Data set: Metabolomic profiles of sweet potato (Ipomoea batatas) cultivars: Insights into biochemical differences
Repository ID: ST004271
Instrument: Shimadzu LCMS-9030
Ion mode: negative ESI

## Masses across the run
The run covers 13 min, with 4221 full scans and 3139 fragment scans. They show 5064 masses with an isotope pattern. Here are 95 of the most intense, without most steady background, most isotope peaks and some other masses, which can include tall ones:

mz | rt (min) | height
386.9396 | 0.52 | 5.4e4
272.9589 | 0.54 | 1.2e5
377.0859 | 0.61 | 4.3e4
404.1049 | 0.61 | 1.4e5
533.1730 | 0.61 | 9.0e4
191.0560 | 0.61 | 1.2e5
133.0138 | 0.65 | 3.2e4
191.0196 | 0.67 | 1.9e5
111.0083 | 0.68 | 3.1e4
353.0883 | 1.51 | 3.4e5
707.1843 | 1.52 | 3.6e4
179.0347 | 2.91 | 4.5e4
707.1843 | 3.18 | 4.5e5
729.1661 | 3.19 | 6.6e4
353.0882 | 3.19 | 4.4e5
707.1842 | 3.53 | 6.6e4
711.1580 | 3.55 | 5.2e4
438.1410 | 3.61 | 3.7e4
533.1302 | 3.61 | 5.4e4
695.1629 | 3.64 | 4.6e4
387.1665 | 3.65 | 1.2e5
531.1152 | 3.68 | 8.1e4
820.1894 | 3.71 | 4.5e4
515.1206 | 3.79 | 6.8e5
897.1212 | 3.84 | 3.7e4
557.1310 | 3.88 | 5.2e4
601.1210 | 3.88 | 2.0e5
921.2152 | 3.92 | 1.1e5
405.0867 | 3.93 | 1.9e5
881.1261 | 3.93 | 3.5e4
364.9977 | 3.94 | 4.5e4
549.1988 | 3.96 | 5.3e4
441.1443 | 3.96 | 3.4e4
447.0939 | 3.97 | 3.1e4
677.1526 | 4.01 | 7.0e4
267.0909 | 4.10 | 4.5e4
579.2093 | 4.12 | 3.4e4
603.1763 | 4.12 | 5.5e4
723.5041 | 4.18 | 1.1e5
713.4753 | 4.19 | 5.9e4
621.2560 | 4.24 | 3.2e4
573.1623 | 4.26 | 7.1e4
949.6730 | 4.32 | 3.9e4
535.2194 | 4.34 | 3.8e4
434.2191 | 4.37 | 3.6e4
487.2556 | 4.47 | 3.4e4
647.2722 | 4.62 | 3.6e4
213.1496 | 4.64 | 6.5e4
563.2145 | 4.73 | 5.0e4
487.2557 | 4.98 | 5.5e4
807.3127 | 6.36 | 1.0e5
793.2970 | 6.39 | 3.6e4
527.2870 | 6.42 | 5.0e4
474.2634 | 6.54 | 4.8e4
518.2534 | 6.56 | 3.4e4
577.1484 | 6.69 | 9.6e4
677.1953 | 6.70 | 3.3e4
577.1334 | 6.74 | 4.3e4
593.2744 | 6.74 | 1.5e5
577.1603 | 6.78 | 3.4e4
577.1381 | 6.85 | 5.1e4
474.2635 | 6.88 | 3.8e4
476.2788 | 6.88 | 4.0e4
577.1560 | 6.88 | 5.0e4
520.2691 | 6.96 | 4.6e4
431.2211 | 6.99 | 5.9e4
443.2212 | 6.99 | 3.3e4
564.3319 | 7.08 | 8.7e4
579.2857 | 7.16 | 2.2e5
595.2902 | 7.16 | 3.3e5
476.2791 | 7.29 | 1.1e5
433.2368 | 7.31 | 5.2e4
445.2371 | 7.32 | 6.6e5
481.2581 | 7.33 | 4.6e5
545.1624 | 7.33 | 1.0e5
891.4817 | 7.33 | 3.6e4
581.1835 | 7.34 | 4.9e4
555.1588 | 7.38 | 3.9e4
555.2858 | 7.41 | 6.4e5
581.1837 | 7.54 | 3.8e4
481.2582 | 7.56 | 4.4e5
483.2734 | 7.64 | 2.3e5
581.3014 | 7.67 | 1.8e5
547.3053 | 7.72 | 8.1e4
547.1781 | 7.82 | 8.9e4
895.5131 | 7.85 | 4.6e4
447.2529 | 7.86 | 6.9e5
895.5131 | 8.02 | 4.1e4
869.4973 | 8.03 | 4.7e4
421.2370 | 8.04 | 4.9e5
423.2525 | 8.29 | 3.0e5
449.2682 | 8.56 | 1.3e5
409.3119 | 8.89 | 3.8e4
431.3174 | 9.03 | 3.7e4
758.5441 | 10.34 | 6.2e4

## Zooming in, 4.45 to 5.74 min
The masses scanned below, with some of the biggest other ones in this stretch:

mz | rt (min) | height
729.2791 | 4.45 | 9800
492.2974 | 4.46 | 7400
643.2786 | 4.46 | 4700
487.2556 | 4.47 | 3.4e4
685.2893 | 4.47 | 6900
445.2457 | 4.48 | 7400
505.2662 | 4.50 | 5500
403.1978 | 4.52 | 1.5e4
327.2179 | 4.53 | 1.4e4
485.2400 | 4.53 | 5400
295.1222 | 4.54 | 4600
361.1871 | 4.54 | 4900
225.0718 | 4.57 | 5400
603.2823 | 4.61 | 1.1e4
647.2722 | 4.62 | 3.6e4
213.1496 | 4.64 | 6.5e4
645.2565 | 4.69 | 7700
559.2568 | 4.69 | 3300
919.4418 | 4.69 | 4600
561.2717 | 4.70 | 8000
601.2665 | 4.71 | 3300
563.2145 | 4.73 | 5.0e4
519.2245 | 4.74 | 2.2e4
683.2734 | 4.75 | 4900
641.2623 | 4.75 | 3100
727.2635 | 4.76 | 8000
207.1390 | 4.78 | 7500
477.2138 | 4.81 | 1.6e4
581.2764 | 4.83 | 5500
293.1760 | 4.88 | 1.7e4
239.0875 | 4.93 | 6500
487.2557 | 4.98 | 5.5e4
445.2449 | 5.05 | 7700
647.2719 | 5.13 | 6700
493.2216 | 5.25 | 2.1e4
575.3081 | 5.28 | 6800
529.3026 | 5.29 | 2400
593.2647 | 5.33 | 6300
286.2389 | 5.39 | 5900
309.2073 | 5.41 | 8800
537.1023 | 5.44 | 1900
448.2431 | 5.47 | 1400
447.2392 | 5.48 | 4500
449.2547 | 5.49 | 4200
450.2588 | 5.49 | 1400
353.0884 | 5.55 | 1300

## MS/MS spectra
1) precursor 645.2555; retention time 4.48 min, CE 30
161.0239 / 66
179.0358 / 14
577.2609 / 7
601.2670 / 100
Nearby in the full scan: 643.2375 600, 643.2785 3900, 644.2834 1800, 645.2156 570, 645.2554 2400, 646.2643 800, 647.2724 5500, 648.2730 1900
Best ion formula, uncertain: C33H41O13-.
Fragment ions: 161.0239: C9H5O3-; 601.2670: C32H41O11-

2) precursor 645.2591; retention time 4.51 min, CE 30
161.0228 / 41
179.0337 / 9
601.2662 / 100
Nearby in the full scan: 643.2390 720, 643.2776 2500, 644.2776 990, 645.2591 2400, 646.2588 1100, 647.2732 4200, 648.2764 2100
Best ion formula, uncertain: C33H41O13-.
Fragment ions: 179.0337: C9H7O4-; 601.2662: C32H41O11-

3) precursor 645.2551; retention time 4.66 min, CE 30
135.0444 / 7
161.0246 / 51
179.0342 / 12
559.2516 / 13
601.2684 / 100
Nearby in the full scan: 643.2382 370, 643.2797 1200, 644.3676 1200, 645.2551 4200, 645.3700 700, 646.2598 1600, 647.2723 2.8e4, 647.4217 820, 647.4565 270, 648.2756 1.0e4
Best ion formula, uncertain: C33H41O13-.

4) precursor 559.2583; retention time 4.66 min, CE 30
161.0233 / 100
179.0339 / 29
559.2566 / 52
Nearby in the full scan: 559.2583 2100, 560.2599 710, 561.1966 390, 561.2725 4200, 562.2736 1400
Best ion formula, uncertain: C30H39O10-.
Fragment ions: 161.0233: C9H5O3-; 179.0339: C9H7O4-; 559.2566: precursor

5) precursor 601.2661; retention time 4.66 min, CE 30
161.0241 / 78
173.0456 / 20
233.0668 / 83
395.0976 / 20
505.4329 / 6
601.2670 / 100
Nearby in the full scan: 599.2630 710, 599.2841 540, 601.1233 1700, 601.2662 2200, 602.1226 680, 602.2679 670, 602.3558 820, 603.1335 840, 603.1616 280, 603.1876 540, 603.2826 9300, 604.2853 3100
Appears at about the same time as scan 1, whose fragments include this mass, so it may be a piece formed before the scan. Going by this scan only: Best ion formula, uncertain: C32H41O11-. Another ion of the same compound would help confirm this.
Fragment ions: 161.0241: C9H5O3-; 173.0456: C7H9O5-; 233.0668: C9H13O7-; 395.0976: C18H19O10-; 601.2670: precursor

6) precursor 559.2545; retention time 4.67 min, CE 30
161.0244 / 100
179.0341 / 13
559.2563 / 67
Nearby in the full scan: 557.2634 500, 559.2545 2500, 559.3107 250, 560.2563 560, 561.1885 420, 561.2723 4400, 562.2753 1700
Best ion formula, uncertain: C30H39O10-.
Fragment ions: 161.0244: C9H5O3-; 179.0341: C9H7O4-; 559.2563: precursor

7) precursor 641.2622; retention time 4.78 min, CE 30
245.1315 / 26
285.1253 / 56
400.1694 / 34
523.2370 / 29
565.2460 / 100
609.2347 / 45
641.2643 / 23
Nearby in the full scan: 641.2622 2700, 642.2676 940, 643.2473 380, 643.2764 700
Likely formula C35H38N4O8 ([M-H]-, ion C35H37N4O8-). Class: Tetrapyrroles and derivatives.
Fragment ions: 285.1253: C16H17N2O3-; 400.1694: C29H22NO-; 523.2370: C31H31N4O4-; 565.2460: C33H33N4O5-; 609.2347: C34H33N4O7-; 641.2643: precursor

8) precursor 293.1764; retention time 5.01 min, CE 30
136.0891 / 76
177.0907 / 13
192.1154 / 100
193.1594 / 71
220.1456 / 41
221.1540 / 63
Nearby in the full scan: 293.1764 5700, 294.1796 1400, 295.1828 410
The ion is best explained as C17H25O4-.
Fragment ions: 136.0891: C9H12O-•; 192.1154: C12H16O2-•; 193.1594: C13H21O-; 220.1456: C14H20O2-•; 221.1540: C14H21O2-

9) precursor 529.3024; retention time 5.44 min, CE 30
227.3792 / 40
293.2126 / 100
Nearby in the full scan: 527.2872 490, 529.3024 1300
A weak lead: MGMG 18:3;O, C27H46O10, [M-H]-. Another ion of the same compound would help confirm this.
Fragment ions: 293.2126: C18H29O3-

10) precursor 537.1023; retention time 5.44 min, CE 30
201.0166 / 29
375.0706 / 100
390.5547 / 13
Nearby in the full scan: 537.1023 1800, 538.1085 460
Likely 3,4-di-O-caffeoylquinic acid, O=C(C=Cc1ccc(O)c(O)c1)OC1CC(O)(C(=O)O)CC(O)C1OC(=O)C=Cc1ccc(O)c(O)c1 (C25H24O12, [M+Na-2H]-). Class: Organooxygen compounds. Another ion of the same compound would help confirm this.
Fragment ions: 201.0166: C9H6NaO4-

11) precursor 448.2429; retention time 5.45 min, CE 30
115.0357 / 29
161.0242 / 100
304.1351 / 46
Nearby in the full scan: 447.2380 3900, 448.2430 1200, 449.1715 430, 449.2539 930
Best ion formula, uncertain: C25H35O7-. What was isolated is the M+1 isotope of that ion.

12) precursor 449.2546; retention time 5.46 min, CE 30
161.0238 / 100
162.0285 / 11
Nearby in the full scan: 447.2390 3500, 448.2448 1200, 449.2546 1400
Likely formula C25H38O7 ([M-H]-, ion C25H37O7-). Class: Cinnamic acids and derivatives. A better scan would help confirm this.
Fragment ions: 161.0238: C9H5O3-

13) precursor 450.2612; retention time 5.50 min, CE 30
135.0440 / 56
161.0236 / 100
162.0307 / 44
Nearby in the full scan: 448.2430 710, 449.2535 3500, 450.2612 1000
Best ion formula, uncertain: C25H37O7-. What was isolated is the M+1 isotope of that ion.

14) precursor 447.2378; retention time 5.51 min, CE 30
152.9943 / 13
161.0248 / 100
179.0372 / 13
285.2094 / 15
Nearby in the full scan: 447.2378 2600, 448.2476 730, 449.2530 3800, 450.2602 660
Likely formula C25H36O7 ([M-H]-, ion C25H35O7-). A better scan would help confirm this.
Fragment ions: 161.0248: C9H5O3-

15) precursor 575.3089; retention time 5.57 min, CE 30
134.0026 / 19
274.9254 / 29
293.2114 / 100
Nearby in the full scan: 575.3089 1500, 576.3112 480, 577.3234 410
Elutes with scan 9, and the two masses fit one molecule, C27H46O10, as [M-H]- there and [M+HCOO]- here. The ion is then C28H47O12-.
Fragment ions: 293.2114: C18H29O3-

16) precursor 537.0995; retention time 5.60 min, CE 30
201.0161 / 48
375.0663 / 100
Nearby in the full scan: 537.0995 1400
Ion formula C25H22NaO12-; adduct and structure open. Another ion of the same compound would help confirm this.

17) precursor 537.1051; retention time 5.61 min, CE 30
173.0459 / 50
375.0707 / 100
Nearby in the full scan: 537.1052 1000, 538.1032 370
Likely 3,4-di-O-caffeoylquinic acid, O=C(C=Cc1ccc(O)c(O)c1)OC1CC(O)(C(=O)O)CC(O)C1OC(=O)C=Cc1ccc(O)c(O)c1 (C25H24O12, [M+Na-2H]-). Class: Organooxygen compounds. Another ion of the same compound would help confirm this.
Fragment ions: 173.0459: C7H9O5-

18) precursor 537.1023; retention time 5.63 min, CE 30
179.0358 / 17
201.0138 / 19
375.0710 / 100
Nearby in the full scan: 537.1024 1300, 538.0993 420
Likely 3,4-di-O-caffeoylquinic acid, O=C(C=Cc1ccc(O)c(O)c1)OC1CC(O)(C(=O)O)CC(O)C1OC(=O)C=Cc1ccc(O)c(O)c1 (C25H24O12, [M+Na-2H]-). Class: Organooxygen compounds. Another ion of the same compound would help confirm this.

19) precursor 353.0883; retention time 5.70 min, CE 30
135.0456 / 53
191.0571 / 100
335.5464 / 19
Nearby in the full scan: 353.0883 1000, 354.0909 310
Ion formula C16H17O9-; adduct and structure open. A better scan would help confirm this.

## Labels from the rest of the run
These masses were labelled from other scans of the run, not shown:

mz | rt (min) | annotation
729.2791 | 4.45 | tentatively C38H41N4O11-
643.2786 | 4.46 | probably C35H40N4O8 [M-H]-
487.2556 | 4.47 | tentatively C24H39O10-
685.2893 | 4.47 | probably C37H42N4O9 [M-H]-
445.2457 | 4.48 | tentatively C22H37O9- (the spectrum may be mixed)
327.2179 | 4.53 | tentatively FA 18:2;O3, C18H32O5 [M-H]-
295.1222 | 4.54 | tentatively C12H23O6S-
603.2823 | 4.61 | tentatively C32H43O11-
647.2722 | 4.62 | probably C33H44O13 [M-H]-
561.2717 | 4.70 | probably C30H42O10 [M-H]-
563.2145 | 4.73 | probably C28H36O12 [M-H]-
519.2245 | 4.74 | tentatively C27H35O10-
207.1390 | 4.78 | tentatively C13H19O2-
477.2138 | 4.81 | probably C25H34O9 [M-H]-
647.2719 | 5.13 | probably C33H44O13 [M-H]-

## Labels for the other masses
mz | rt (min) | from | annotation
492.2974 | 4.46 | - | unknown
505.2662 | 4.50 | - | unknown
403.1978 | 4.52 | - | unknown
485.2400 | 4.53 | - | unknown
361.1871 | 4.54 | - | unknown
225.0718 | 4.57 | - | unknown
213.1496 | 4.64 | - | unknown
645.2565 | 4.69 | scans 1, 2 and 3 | tentatively C33H41O13-
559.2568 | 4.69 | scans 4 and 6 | tentatively C30H39O10-
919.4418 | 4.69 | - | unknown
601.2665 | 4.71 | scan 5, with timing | C32H41O11-, probably an in-source fragment of the molecule that gives 645.2565 (tentatively C33H41O13-)
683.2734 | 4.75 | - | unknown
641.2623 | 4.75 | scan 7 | probably C35H38N4O8 [M-H]-
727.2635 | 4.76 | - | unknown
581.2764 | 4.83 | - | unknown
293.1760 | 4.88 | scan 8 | C17H25O4-
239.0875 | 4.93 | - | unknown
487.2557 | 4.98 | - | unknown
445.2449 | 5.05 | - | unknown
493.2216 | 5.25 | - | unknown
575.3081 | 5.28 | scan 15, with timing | probably [M+HCOO]- of the molecule that gives 529.3026 (tentatively MGMG 18:3;O)
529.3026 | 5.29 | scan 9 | tentatively MGMG 18:3;O, C27H46O10 [M-H]-
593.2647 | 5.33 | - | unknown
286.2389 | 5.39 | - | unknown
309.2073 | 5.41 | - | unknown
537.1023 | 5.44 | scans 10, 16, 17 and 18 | likely 3,4-di-O-caffeoylquinic acid, C25H24O12 [M+Na-2H]-
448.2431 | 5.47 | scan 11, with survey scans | probably an isotope peak of 447.2392
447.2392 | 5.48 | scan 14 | probably C25H36O7 [M-H]-
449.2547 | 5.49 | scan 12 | probably C25H38O7 [M-H]-
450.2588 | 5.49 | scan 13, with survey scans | probably an isotope peak of 449.2547
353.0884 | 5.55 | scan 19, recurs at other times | probably C16H17O9- (perhaps background, or a peak's tail)

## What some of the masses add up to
- At 5.29 min, 2 masses probably come from one molecule, tentatively MGMG 18:3;O (C27H46O10): 529.3026 [M-H]- and 575.3081 [M+HCOO]-.